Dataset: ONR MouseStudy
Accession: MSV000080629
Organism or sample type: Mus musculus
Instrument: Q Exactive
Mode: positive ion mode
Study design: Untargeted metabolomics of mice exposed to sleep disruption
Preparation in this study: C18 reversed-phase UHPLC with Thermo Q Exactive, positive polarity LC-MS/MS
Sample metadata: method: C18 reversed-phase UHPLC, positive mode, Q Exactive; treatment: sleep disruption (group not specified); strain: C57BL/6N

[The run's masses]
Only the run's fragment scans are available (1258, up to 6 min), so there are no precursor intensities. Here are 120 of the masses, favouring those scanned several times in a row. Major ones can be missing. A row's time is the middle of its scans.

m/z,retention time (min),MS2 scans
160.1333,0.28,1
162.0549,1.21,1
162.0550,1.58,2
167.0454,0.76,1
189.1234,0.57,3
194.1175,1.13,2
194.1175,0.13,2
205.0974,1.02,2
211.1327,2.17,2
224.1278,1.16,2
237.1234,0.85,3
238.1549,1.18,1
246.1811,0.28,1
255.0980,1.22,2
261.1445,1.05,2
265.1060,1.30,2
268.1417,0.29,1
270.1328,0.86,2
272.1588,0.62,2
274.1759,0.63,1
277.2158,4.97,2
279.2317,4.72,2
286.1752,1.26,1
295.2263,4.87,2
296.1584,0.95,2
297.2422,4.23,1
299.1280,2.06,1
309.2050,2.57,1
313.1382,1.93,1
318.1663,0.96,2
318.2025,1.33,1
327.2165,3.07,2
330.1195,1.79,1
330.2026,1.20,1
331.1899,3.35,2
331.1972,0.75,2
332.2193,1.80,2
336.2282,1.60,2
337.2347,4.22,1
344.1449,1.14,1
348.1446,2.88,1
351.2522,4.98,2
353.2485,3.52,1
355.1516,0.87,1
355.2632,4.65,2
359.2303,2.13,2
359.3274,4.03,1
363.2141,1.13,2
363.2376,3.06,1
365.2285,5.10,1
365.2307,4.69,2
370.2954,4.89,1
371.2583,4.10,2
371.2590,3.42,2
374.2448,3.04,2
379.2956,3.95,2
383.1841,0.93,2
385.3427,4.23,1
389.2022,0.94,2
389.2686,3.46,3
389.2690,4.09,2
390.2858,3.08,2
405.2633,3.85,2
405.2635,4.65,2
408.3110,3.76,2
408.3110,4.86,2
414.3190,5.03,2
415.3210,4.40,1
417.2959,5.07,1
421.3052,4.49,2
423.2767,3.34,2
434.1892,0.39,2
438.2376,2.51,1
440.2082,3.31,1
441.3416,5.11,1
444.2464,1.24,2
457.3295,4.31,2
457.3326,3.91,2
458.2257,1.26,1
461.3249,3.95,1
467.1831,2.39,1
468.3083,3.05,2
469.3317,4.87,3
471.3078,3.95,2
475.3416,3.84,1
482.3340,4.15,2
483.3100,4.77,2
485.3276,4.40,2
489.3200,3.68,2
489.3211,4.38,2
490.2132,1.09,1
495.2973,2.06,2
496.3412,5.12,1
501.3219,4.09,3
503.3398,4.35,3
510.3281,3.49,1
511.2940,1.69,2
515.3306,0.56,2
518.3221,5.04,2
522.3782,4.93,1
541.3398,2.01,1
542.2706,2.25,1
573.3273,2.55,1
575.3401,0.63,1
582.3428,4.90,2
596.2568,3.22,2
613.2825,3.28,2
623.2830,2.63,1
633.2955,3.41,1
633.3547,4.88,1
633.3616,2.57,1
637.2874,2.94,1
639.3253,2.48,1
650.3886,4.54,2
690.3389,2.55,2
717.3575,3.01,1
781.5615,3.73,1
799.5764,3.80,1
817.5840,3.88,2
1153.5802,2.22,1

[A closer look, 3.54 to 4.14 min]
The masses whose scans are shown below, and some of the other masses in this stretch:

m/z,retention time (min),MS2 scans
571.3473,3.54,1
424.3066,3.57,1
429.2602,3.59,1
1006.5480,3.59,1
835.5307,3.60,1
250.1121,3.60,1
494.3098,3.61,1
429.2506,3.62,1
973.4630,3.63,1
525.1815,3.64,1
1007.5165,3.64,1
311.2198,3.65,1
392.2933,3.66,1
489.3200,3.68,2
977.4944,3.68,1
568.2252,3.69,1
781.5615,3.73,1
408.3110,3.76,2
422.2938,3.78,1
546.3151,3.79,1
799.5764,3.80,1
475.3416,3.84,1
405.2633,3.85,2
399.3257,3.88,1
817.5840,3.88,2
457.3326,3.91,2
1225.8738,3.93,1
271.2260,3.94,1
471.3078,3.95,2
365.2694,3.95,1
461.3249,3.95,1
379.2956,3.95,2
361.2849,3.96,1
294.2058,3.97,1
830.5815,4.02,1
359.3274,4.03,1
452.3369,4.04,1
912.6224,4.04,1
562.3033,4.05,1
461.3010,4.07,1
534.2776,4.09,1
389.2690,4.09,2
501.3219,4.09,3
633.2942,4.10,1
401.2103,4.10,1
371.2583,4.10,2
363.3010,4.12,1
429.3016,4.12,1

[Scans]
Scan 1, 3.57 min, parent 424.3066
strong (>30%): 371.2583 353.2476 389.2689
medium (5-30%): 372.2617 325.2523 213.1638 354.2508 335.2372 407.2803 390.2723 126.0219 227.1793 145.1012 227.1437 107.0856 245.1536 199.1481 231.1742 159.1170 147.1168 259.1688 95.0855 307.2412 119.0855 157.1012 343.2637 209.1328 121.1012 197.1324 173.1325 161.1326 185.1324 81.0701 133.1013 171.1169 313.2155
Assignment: Likely 3-alpha-7-beta-12-keto, CC(CCC(=O)O)C1CCC2C3C(O)CC4CC(O)CCC4(C)C3CC(=O)C12C or a close isomer (C24H38O5, [M+NH4]+). Likely class: Steroids and steroid derivatives.
Candidates for C24H38O5 [M+NH4]+, with the chance of each:
3-alpha-7-beta-12-keto, CC(CCC(=O)O)C1CCC2C3C(O)CC4CC(O)CCC4(C)C3CC(=O)C12C: 47%
CC(CCC(=O)O)C1CCC2C3C(=O)C(O)C4CC(O)CCC4(C)C3CCC12C: 5%
3alpha,12beta-Dihydroxy-11-oxo-5beta-cholan-24-oic Acid, CC(CCC(=O)O)C1CCC2C3CCC4CC(O)CCC4(C)C3C(=O)C(O)C12C: 4%
CC(CCC(=O)O)C1CCC2C3OC(=O)CC4CC(O)CCC4(C)C3CCC12C: 3%
CC(CCC(=O)O)C1CC(=O)C2C3CCC4CC(O)CCC4(C)C3CC(O)C12C: 3%
something else: 38%
Peak assignments:
m/z 407.2803 C24H39O5+ (loss of NH3)
m/z 389.2689 C24H37O4+ (loss of H2O + NH3)
m/z 371.2583 C24H35O3+ (loss of 2 H2O + NH3)
m/z 353.2476 C24H33O2+
m/z 343.2637 C23H35O2+
m/z 335.2372 C24H31O+
m/z 325.2523 C23H33O+
m/z 313.2155 C21H29O2+
m/z 307.2412 C23H31+
m/z 231.1742 C16H23O+
m/z 227.1793 C17H23+
m/z 227.1437 C16H19O+
m/z 213.1638 C16H21+
m/z 209.1328 C16H17+
m/z 199.1481 C15H19+
m/z 197.1324 C15H17+
m/z 185.1324 C14H17+
m/z 173.1325 C13H17+
m/z 171.1169 C13H15+
m/z 161.1326 C12H17+
m/z 159.1170 C12H15+
m/z 157.1012 C12H13+
m/z 147.1168 C11H15+
m/z 145.1012 C11H13+
m/z 133.1013 C10H13+
m/z 121.1012 C9H13+
m/z 119.0855 C9H11+
m/z 107.0856 C8H11+
m/z 95.0855 C7H11+
m/z 81.0701 C6H9+

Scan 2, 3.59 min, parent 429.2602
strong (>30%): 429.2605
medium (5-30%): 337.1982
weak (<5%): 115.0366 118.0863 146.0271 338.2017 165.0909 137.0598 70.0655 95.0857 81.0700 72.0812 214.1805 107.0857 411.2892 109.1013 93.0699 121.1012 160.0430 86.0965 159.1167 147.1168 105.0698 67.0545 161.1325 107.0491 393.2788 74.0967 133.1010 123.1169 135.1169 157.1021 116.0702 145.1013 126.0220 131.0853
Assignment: Appears at about the same time as scan 1, and the two masses fit one molecule, C24H38O5, as [M+NH4]+ there and [M+Na]+ here. Going by this scan only: Formula candidates: C22H41N2O2S2+ 0.13. By mass alone: 161.1325 C12H17+, 159.1167 C12H15+, 157.1021 C12H13+, 147.1168 C11H15+, 145.1013 C11H13+, 135.1169 C10H15+, 133.1010 C10H13+, 123.1169 C9H15+, 121.1012 C9H13+, 118.0863 C5H12NO2+, 116.0702 C5H10NO2+, 109.1013 C8H13+, 107.0857 C8H11+, 105.0698 C8H9+, 95.0857 C7H11+, 93.0699 C7H9+, 86.0965 C5H12N+, 81.0700 C6H9+, 74.0967 C4H12N+, 72.0812 C4H10N+, 70.0655 C4H8N+, 67.0545 C5H7+. Commonly read as 70.0655 (proline immonium), though other structures fit.

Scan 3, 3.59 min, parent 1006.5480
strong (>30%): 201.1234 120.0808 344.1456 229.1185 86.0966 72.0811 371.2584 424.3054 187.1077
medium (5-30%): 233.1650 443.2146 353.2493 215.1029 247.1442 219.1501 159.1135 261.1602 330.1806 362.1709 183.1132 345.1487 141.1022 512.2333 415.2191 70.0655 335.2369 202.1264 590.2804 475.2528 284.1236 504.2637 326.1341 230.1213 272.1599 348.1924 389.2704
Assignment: Ion formula probably C47H76N9O15+.
Peak assignments:
m/z 371.2584 C24H35O3+
m/z 335.2369 C24H31O+
m/z 284.1236 C12H18N3O5+
m/z 272.1599 C12H22N3O4+
m/z 261.1602 C15H21N2O2+
m/z 247.1442 C14H19N2O2+
m/z 233.1650 C14H21N2O+
m/z 219.1501 C13H19N2O+
m/z 201.1234 C9H17N2O3+
m/z 187.1077 C8H15N2O3+
m/z 183.1132 C9H15N2O2+
m/z 159.1135 C7H15N2O2+
m/z 141.1022 C7H13N2O+
m/z 120.0808 C8H10N+
m/z 86.0966 C5H12N+
m/z 72.0811 C4H10N+
m/z 70.0655 C4H8N+

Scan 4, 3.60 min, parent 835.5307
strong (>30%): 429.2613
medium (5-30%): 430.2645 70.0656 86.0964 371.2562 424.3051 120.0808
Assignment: Elutes with scan 1, and the two masses fit one molecule, C24H38O5, as [M+NH4]+ there and [2M+Na]+ here. From this scan alone: By mass alone: 120.0808 C8H10N+, 86.0964 C5H12N+, 70.0656 C4H8N+.

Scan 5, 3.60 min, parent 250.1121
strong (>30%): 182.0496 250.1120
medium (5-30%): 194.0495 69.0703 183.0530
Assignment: [M+H]+ of C11H15N5S; best candidate, uncertain: N-(3-methylbut-2-enyl)-2-methylsulfanyl-7H-purin-6-amine, CSc1nc(NCC=C(C)C)c2[nH]cnc2n1. Likely class: Imidazopyrimidines.
Candidates for C11H15N5S [M+H]+, with the chance of each:
N-(3-methylbut-2-enyl)-2-methylsulfanyl-7H-purin-6-amine, CSc1nc(NCC=C(C)C)c2[nH]cnc2n1: 68%
something else: 32%
Peak assignments:
m/z 250.1120 C11H16N5S+ precursor
m/z 194.0495 C7H8N5S+ (loss of C4H8)
m/z 182.0496 C6H8N5S+ (loss of C5H8)
m/z 69.0703 C5H9+

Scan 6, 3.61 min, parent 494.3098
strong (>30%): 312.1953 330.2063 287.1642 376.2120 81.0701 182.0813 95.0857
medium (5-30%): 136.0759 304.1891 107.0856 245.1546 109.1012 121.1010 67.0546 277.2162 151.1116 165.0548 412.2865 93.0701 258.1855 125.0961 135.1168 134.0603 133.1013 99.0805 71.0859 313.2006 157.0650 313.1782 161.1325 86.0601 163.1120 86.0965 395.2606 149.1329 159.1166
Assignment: Ion C27H44NO7+, likely [M+H]+ of C27H43NO7; structure open. This scan alone may not settle the call.
Peak assignments:
m/z 412.2865 C26H38NO3+
m/z 395.2606 C26H35O3+
m/z 376.2120 C21H30NO5+
m/z 330.2063 C20H28NO3+
m/z 304.1891 C18H26NO3+
m/z 287.1642 C18H23O3+
m/z 277.2162 C18H29O2+
m/z 258.1855 C17H24NO+
m/z 245.1546 C16H21O2+
m/z 182.0813 C9H12NO3+
m/z 165.0548 C9H9O3+
m/z 163.1120 C11H15O+
m/z 161.1325 C12H17+
m/z 159.1166 C12H15+
m/z 157.0650 C11H9O+
m/z 151.1116 C10H15O+
m/z 149.1329 C11H17+
m/z 136.0759 C8H10NO+
m/z 135.1168 C10H15+
m/z 134.0603 C8H8NO+
m/z 133.1013 C10H13+
m/z 125.0961 C8H13O+
m/z 121.1010 C9H13+
m/z 109.1012 C8H13+
m/z 107.0856 C8H11+
m/z 99.0805 C6H11O+
m/z 95.0857 C7H11+
m/z 93.0701 C7H9+
m/z 86.0965 C5H12N+
m/z 86.0601 C4H8NO+
m/z 81.0701 C6H9+
m/z 71.0859 C5H11+
m/z 67.0546 C5H7+

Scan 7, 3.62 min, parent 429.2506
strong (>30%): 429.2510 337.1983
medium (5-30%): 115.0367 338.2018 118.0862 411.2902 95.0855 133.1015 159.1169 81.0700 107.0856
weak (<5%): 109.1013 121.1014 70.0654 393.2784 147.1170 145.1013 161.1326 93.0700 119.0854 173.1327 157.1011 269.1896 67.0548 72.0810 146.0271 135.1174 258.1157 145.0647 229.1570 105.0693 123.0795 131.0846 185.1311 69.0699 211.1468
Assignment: By mass alone: 173.1327 C13H17+, 161.1326 C12H17+, 159.1169 C12H15+, 157.1011 C12H13+, 147.1170 C11H15+, 145.1013 C11H13+, 135.1174 C10H15+, 133.1015 C10H13+, 121.1014 C9H13+, 119.0854 C9H11+, 118.0862 C5H12NO2+, 109.1013 C8H13+, 107.0856 C8H11+, 105.0693 C8H9+, 95.0855 C7H11+, 93.0700 C7H9+, 81.0700 C6H9+, 72.0810 C4H10N+, 70.0654 C4H8N+, 69.0699 C5H9+, 67.0548 C5H7+.

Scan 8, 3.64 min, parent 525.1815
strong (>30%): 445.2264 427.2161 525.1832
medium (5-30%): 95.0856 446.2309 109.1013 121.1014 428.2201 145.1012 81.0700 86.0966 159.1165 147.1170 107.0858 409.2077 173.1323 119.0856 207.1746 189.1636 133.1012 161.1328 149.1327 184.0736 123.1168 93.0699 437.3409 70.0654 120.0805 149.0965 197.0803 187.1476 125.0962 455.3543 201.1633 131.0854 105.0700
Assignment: Precursor loses SO3 to 445.2264. By mass alone: 173.1323 C13H17+, 161.1328 C12H17+, 159.1165 C12H15+, 149.1327 C11H17+, 149.0965 C10H13O+, 147.1170 C11H15+, 145.1012 C11H13+, 133.1012 C10H13+, 131.0854 C10H11+, 123.1168 C9H15+, 121.1014 C9H13+, 120.0805 C8H10N+, 119.0856 C9H11+, 109.1013 C8H13+, 107.0858 C8H11+, 105.0700 C8H9+, 95.0856 C7H11+, 93.0699 C7H9+, 86.0966 C5H12N+, 81.0700 C6H9+, 70.0654 C4H8N+.

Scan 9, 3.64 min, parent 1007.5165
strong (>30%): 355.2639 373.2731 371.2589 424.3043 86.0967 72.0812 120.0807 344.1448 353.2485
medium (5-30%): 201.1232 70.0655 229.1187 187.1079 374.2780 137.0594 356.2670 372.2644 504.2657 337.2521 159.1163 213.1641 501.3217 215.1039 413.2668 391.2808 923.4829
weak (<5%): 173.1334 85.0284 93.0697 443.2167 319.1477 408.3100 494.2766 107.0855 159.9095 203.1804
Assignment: By mass alone: 159.1163 C12H15+, 120.0807 C8H10N+, 86.0967 C5H12N+, 72.0812 C4H10N+, 70.0655 C4H8N+. Commonly read as 120.0807 (phenylalanine immonium), 86.0967 (leucine or isoleucine immonium), 70.0655 (proline immonium), though other structures fit.

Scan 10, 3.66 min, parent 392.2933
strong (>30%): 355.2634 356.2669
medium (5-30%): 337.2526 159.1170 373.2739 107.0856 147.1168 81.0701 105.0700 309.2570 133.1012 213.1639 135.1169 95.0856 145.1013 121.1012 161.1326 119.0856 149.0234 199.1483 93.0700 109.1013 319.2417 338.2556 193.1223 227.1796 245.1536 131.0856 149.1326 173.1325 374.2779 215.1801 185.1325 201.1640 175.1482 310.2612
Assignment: By mass alone: 173.1325 C13H17+, 161.1326 C12H17+, 159.1170 C12H15+, 149.1326 C11H17+, 147.1168 C11H15+, 145.1013 C11H13+, 135.1169 C10H15+, 133.1012 C10H13+, 131.0856 C10H11+, 121.1012 C9H13+, 119.0856 C9H11+, 109.1013 C8H13+, 107.0856 C8H11+, 105.0700 C8H9+, 95.0856 C7H11+, 93.0700 C7H9+, 81.0701 C6H9+.

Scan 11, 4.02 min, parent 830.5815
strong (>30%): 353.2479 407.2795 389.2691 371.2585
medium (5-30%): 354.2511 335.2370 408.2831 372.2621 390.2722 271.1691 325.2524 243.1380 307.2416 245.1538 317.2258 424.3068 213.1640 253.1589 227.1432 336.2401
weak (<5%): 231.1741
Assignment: Likely 7-Ketodeoxycholic acid, CC(CCC(=O)O)C1CCC2C3C(=O)CC4CC(O)CCC4(C)C3CC(O)C12C or a close isomer (C24H38O5, [2M+NH4]+). Likely class: Steroids and steroid derivatives. This ion alone may not settle the call.
Peak assignments:
m/z 424.3068 C24H42NO5+
m/z 407.2795 C24H39O5+
m/z 389.2691 C24H37O4+
m/z 371.2585 C24H35O3+
m/z 353.2479 C24H33O2+
m/z 335.2370 C24H31O+
m/z 325.2524 C23H33O+
m/z 317.2258 C24H29+
m/z 307.2416 C23H31+
m/z 271.1691 C18H23O2+
m/z 253.1589 C18H21O+
m/z 245.1538 C16H21O2+
m/z 243.1380 C16H19O2+
m/z 231.1741 C16H23O+
m/z 227.1432 C16H19O+
m/z 213.1640 C16H21+

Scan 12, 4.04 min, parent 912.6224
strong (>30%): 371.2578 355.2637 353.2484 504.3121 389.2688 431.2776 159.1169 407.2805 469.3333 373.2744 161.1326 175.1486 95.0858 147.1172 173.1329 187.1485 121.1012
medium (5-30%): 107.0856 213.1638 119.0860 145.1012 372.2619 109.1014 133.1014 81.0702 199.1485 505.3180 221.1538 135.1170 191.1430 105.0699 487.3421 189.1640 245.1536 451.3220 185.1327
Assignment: By mass alone: 173.1329 C13H17+, 161.1326 C12H17+, 159.1169 C12H15+, 147.1172 C11H15+, 145.1012 C11H13+, 135.1170 C10H15+, 133.1014 C10H13+, 121.1012 C9H13+, 119.0860 C9H11+, 109.1014 C8H13+, 107.0856 C8H11+, 105.0699 C8H9+, 95.0858 C7H11+, 81.0702 C6H9+.

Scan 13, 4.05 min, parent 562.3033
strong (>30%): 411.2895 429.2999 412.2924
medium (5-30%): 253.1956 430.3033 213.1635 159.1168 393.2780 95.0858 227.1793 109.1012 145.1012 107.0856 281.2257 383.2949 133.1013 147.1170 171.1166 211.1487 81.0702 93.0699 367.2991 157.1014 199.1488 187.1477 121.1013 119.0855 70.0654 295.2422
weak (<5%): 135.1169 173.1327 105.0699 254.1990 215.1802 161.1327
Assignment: Ion formula C27H48NO9S+; adduct and structure open.

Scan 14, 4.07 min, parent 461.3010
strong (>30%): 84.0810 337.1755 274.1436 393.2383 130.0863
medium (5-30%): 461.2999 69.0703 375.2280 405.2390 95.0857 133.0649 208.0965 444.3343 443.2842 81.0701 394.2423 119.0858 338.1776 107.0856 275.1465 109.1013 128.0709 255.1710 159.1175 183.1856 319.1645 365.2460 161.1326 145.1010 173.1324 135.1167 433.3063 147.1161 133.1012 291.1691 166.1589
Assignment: Ion C26H41N2O5+, likely [M+H]+ of C26H40N2O5; structure open.
Peak assignments:
m/z 461.2999 C26H41N2O5+ precursor
m/z 433.3063 C25H41N2O4+ (loss of CO)
m/z 405.2390 C22H33N2O5+ (loss of C4H8)
m/z 393.2383 C21H33N2O5+ (loss of C5H8)
m/z 375.2280 C21H31N2O4+ (loss of C5H10O)
m/z 337.1755 C17H25N2O5+
m/z 319.1645 C17H23N2O4+
m/z 291.1691 C16H23N2O3+
m/z 274.1436 C16H20NO3+
m/z 255.1710 C13H23N2O3+
m/z 208.0965 C11H14NO3+
m/z 183.1856 C11H23N2+
m/z 173.1324 C13H17+
m/z 166.1589 C11H20N+
m/z 161.1326 C12H17+
m/z 159.1175 C12H15+
m/z 147.1161 C11H15+
m/z 145.1010 C11H13+
m/z 135.1167 C10H15+
m/z 133.1012 C10H13+
m/z 133.0649 C9H9O+
m/z 130.0863 C6H12NO2+
m/z 128.0709 C6H10NO2+
m/z 119.0858 C9H11+
m/z 109.1013 C8H13+
m/z 107.0856 C8H11+
m/z 95.0857 C7H11+
m/z 84.0810 C5H10N+
m/z 81.0701 C6H9+
m/z 69.0703 C5H9+

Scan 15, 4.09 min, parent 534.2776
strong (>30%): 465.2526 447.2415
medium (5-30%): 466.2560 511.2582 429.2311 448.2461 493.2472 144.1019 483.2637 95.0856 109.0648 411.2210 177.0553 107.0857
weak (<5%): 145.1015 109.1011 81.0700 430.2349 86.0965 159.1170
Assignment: Formula candidates: C31H40N3O3S+ 0.09. By mass alone: 107.0857 C8H11+, 95.0856 C7H11+.

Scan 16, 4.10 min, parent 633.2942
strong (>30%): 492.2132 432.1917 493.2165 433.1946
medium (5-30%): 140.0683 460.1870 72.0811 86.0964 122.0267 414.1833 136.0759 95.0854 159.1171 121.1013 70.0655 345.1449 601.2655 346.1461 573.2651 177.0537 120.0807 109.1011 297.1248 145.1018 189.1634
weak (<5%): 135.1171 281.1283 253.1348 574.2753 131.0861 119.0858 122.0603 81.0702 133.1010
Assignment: By mass alone: 159.1171 C12H15+, 145.1018 C11H13+, 121.1013 C9H13+, 120.0807 C8H10N+, 109.1011 C8H13+, 95.0854 C7H11+, 86.0964 C5H12N+, 72.0811 C4H10N+, 70.0655 C4H8N+. Commonly read as 86.0964 (leucine or isoleucine immonium), though other structures fit.

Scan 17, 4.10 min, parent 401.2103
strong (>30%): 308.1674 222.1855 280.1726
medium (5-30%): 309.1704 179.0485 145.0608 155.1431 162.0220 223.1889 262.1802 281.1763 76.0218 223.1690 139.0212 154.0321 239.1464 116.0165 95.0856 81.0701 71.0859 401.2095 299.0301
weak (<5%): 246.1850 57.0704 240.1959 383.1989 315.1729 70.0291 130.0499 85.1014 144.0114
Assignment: Ion C19H33N2O5S+, likely [M+H]+ of C19H32N2O5S; structure open. Likely class: Carboxylic acids and derivatives.
Peak assignments:
m/z 401.2095 C19H33N2O5S+ precursor
m/z 383.1989 C19H31N2O4S+ (loss of H2O)
m/z 315.1729 C15H27N2O3S+ (loss of C4H6O2)
m/z 308.1674 C17H26NO2S+ (loss of C2H7NO3)
m/z 280.1726 C16H26NOS+
m/z 262.1802 C16H24NO2+
m/z 246.1850 C16H24NO+
m/z 240.1959 C14H26NO2+
m/z 239.1464 C14H23OS+
m/z 223.1690 C14H23O2+
m/z 222.1855 C14H24NO+
m/z 162.0220 C5H8NO3S+
m/z 155.1431 C10H19O+
m/z 154.0321 C7H8NOS+
m/z 145.0608 C5H9N2O3+
m/z 144.0114 C5H6NO2S+
m/z 139.0212 C7H7OS+
m/z 130.0499 C5H8NO3+
m/z 116.0165 C4H6NOS+
m/z 95.0856 C7H11+
m/z 85.1014 C6H13+
m/z 81.0701 C6H9+
m/z 76.0218 C2H6NS+
m/z 71.0859 C5H11+
m/z 70.0291 C3H4NO+
m/z 57.0704 C4H9+

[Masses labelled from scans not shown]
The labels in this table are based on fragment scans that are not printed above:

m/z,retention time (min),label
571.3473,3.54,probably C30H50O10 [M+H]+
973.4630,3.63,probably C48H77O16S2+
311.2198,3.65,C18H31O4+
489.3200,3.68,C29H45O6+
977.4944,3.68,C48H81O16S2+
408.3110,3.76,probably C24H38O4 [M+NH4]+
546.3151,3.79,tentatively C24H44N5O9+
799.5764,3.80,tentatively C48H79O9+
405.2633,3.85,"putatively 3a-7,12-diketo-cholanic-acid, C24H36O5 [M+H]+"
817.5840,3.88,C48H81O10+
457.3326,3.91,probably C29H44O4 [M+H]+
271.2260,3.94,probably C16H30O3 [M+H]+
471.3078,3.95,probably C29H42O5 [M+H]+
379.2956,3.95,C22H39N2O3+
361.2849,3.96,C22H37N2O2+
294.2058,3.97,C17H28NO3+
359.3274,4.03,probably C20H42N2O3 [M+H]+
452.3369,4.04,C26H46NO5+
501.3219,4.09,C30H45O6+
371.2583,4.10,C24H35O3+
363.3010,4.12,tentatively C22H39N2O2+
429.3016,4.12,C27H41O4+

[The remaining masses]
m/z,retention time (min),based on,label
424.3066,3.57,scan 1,"likely 3-alpha-7-beta-12-keto or an isomer, C24H38O5 [M+NH4]+"
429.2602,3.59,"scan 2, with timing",probably [M+Na]+ of the molecule that gives 424.3066 (likely 3-alpha-7-beta-12-keto or an isomer)
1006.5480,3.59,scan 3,tentatively C47H76N9O15+
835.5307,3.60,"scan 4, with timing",probably [2M+Na]+ of the molecule that gives 424.3066 (likely 3-alpha-7-beta-12-keto or an isomer)
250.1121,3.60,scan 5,"tentatively N-(3-methylbut-2-enyl)-2-methylsulfanyl-7H-purin-6-amine, C11H15N5S [M+H]+"
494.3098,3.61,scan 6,probably C27H43NO7 [M+H]+
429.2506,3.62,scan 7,unknown
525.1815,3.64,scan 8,unknown
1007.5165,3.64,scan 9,unknown
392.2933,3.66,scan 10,unknown
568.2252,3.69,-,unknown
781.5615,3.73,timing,probably [2M+H]+ of the molecule that gives 408.3110 (C24H38O4)
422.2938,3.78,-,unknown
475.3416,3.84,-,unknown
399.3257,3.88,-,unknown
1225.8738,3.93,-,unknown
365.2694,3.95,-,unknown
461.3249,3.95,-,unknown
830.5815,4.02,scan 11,"likely 7-Ketodeoxycholic acid or an isomer, C24H38O5 [2M+NH4]+"
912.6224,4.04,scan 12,unknown
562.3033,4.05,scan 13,probably C27H48NO9S+
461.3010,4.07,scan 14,probably C26H40N2O5 [M+H]+
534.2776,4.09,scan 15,unknown
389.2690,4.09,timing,probably [M+H-H2O]+ of the molecule that gives 830.5815 (likely 7-Ketodeoxycholic acid or an isomer)
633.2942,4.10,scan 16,unknown
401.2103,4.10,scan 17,probably C19H32N2O5S [M+H]+

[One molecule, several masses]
- At 3.57 min, 3 masses probably come from one molecule, likely 3-alpha-7-beta-12-keto or an isomer (C24H38O5): 424.3066 [M+NH4]+, 429.2602 [M+Na]+ and 835.5307 [2M+Na]+.
- At 3.76 min, 2 masses probably come from one molecule, C24H38O4: 408.3110 [M+NH4]+ and 781.5615 [2M+H]+.
- At 4.02 min, 2 masses probably come from one molecule, likely 7-Ketodeoxycholic acid or an isomer (C24H38O5): 830.5815 [2M+NH4]+ and 389.2690 [M+H-H2O]+.